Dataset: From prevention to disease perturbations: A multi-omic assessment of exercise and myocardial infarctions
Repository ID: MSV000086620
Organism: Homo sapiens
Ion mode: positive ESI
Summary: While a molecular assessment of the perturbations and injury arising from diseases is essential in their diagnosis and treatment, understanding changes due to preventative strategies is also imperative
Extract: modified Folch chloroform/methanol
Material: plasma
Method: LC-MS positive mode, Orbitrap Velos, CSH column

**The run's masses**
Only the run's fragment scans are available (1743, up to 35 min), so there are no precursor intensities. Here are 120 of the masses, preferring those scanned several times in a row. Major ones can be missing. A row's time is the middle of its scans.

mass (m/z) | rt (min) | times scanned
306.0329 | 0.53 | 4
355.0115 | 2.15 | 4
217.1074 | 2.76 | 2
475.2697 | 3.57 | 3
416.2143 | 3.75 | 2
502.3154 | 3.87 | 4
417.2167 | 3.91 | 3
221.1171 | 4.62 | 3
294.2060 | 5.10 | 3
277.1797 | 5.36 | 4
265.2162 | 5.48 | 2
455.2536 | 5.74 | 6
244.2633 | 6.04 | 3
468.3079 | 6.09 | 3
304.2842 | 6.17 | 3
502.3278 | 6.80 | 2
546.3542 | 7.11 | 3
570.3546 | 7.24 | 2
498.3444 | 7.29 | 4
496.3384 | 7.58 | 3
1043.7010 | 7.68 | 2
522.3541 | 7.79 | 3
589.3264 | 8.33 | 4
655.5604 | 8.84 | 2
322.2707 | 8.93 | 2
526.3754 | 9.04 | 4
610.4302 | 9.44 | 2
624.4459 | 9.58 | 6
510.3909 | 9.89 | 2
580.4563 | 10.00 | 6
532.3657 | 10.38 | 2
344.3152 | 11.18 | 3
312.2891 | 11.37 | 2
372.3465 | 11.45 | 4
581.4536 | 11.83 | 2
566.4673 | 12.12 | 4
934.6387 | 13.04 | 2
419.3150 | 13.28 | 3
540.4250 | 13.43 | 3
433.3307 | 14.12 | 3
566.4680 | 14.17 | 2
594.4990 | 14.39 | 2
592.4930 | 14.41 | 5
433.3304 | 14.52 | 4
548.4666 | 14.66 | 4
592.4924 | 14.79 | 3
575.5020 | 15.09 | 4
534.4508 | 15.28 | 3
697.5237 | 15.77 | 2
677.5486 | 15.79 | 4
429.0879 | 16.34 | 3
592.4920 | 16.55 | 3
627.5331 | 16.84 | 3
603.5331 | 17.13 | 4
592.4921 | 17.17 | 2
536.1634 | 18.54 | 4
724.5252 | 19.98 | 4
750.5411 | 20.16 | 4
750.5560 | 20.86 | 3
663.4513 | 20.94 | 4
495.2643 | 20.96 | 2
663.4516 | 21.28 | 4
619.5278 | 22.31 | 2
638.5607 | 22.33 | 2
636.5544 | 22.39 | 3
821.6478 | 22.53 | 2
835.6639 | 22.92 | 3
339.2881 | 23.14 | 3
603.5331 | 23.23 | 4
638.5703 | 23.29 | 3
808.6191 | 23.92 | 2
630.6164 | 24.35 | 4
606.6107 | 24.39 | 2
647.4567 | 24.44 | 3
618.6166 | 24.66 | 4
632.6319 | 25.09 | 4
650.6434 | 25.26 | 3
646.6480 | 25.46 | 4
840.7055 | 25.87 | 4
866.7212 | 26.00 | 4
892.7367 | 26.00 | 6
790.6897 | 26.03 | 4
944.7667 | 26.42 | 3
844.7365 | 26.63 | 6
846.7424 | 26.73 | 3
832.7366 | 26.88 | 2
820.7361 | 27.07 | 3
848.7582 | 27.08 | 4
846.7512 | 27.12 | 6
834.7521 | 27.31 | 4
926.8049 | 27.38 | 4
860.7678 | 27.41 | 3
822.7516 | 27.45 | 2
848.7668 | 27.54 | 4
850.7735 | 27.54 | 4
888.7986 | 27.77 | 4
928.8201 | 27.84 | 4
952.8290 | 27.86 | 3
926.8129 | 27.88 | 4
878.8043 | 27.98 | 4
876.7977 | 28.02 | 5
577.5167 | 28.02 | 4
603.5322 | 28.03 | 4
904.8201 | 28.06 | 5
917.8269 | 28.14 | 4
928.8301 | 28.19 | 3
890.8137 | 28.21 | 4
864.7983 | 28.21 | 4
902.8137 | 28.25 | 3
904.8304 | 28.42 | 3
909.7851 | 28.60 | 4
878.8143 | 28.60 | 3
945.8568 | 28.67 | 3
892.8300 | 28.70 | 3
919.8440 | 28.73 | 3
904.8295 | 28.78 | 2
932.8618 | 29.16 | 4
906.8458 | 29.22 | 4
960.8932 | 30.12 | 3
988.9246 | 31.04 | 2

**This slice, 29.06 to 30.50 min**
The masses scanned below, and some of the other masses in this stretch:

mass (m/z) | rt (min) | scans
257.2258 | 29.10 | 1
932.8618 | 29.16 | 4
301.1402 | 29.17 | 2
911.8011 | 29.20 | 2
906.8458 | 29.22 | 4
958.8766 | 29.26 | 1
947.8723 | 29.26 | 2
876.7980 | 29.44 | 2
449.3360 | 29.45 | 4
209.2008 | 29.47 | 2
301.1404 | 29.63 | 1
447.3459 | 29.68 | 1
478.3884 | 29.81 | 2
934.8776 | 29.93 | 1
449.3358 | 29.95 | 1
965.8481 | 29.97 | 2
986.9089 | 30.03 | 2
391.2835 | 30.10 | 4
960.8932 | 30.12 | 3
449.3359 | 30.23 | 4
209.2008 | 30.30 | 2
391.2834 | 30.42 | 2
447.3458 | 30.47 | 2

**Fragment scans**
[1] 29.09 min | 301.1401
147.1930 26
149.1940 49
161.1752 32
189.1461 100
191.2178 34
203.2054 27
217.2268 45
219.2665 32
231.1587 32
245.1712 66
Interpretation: Best ion formula, uncertain: C16H22NaO4+. This scan alone may not settle the call.

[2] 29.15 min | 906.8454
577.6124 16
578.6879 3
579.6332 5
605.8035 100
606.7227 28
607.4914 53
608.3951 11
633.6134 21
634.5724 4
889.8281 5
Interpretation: Composition C57H112NO6+; not identified further. This scan alone may not settle the call.

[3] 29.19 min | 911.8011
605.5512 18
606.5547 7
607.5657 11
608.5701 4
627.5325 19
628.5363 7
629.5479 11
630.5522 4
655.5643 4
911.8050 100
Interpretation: Fragment formulas: 627.5325 C39H72NaO4+, 605.5512 C39H73O4+. Ion C57H108NaO6+, likely [M+Na]+ of C57H108O6; structure open. Confidence 0.87. Class: Glycerolipids.

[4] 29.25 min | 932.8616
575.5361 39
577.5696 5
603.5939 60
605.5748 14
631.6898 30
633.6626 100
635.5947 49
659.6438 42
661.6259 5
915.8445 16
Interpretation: Best ion formula, uncertain: C59H114NO6+.

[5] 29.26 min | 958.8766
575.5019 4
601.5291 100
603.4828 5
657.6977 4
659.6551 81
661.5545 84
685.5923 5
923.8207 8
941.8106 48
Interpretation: Composition C61H116NO6+; not identified further. Confidence 0.99.

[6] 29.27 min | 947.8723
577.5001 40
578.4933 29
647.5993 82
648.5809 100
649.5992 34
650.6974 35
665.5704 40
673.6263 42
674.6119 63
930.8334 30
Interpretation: Best ion formula, uncertain: C59H115N2O6+. This scan alone may not settle the call. Confidence 0.78.

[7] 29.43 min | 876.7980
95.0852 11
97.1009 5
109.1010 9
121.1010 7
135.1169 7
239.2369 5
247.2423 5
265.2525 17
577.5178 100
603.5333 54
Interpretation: Fragments: 603.5333 C39H71O4+, 577.5178 C37H69O4+, 265.2525 C18H33O+, 95.0852 C7H11+. Level 3: TG 52:2 | C55H102O6 | [M+NH4]+.

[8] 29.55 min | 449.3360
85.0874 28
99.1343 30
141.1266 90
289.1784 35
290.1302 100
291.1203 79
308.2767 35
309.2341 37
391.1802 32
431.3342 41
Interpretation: Best ion formula, uncertain: C26H45N2O4+. This scan alone may not settle the call. Much of the strong signal is not assigned to this ion.

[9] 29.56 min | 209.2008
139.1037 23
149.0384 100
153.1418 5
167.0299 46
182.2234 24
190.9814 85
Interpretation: Composition C13H25N2+; not identified further. This scan alone may not settle the call. Much of the strong signal is not assigned to this ion.

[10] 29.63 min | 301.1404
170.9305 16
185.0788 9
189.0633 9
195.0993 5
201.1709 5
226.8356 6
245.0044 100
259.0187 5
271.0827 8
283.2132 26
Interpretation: Best ion formula, uncertain: C16H22NaO4+. This scan alone may not settle the call.

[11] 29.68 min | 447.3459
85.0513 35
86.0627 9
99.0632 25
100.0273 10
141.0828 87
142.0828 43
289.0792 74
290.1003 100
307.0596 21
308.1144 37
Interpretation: Best ion formula, uncertain: C28H47O4+. This scan alone may not settle the call. Much of the strong signal is not assigned to this ion.

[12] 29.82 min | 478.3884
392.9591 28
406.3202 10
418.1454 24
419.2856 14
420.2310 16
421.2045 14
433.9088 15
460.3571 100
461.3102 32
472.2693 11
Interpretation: Best ion formula, uncertain: C29H52NO4+. This scan alone may not settle the call.

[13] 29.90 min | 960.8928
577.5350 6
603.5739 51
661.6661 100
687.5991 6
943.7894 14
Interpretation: Composition C61H118NO6+; not identified further. This scan alone may not settle the call.

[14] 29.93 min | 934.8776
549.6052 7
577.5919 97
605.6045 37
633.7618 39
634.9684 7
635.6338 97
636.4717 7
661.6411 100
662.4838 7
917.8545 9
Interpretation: Peaks explained: 917.8545 C59H113O6+, 635.6338 C42H83O3+, 577.5919 C39H77O2+. Composition C59H116NO6+; not identified further. Confidence 1.00. Class: Glycerolipids.

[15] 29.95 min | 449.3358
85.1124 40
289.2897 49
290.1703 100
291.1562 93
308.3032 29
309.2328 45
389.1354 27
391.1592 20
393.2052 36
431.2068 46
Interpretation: Best ion formula, uncertain: C26H45N2O4+. This scan alone may not settle the call.

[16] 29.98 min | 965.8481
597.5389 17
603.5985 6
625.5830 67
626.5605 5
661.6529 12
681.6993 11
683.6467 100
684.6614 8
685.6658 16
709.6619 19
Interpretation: Composition C61H114NaO6+; not identified further. This scan alone may not settle the call.

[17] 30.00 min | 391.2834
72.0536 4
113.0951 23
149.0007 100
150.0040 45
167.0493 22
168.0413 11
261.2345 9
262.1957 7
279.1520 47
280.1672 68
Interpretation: Best ion formula, uncertain: C24H39O4+. This scan alone may not settle the call. Much of the strong signal is not assigned to this ion.

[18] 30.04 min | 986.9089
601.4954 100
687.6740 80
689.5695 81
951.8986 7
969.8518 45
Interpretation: Best ion formula, uncertain: C63H120NO6+.

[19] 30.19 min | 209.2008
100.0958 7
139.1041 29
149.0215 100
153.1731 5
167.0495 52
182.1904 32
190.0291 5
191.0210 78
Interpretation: Mass differences fit HCN to 182.1904. Composition C13H25N2+; not identified further. This scan alone may not settle the call. Much of the strong signal is not assigned to this ion.

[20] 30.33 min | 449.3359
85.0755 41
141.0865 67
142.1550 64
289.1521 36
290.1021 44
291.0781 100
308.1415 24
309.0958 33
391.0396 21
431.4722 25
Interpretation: Best ion formula, uncertain: C26H45N2O4+. This scan alone may not settle the call. Much of the strong signal is not assigned to this ion.

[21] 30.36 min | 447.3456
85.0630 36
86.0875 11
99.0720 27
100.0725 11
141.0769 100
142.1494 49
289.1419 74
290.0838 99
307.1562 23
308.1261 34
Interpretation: Best ion formula, uncertain: C28H47O4+. This scan alone may not settle the call. Much of the strong signal is not assigned to this ion.

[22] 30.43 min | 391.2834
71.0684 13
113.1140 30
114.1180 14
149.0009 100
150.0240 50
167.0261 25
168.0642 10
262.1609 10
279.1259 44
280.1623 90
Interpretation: Best ion formula, uncertain: C24H39O4+. This scan alone may not settle the call. Much of the strong signal is not assigned to this ion.

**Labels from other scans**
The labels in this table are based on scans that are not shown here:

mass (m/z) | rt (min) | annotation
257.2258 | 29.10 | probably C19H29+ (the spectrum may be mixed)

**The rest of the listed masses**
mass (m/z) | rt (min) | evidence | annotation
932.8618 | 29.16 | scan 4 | tentatively C59H114NO6+
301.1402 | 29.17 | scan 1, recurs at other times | tentatively C16H22NaO4+ (perhaps background, or a peak's tail)
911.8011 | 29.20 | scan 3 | probably C57H108O6 [M+Na]+
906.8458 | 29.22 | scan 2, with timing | probably [M+NH4]+ of the molecule that gives 911.8011 (C57H108O6)
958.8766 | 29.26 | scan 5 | C61H116NO6+
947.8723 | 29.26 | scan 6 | tentatively C59H115N2O6+
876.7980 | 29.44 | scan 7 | TG 52:2, C55H102O6 [M+NH4]+
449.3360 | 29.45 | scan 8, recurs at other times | tentatively C26H45N2O4+ (the spectrum may be mixed) (perhaps background, or a peak's tail)
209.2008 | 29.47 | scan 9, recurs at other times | probably C13H25N2+ (the spectrum may be mixed) (perhaps background, or a peak's tail)
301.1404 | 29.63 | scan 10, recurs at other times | tentatively C16H22NaO4+ (perhaps background, or a peak's tail)
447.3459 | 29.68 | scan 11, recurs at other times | tentatively C28H47O4+ (the spectrum may be mixed) (perhaps background, or a peak's tail)
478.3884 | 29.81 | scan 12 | tentatively C29H52NO4+
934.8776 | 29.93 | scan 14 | C59H116NO6+
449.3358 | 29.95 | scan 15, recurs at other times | tentatively C26H45N2O4+ (perhaps background, or a peak's tail)
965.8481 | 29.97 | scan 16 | probably C61H114NaO6+
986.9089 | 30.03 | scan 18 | tentatively C63H120NO6+
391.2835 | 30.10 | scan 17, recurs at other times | tentatively C24H39O4+ (the spectrum may be mixed) (perhaps background, or a peak's tail)
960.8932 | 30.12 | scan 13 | probably C61H118NO6+
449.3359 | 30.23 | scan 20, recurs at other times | tentatively C26H45N2O4+ (the spectrum may be mixed) (perhaps background, or a peak's tail)
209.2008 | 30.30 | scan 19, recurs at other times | probably C13H25N2+ (the spectrum may be mixed) (perhaps background, or a peak's tail)
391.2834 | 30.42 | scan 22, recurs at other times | tentatively C24H39O4+ (the spectrum may be mixed) (perhaps background, or a peak's tail)
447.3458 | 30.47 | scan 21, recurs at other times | tentatively C28H47O4+ (the spectrum may be mixed) (perhaps background, or a peak's tail)

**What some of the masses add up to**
- At 29.20 min, 2 masses probably come from one molecule, C57H108O6: 911.8011 [M+Na]+ and 906.8458 [M+NH4]+.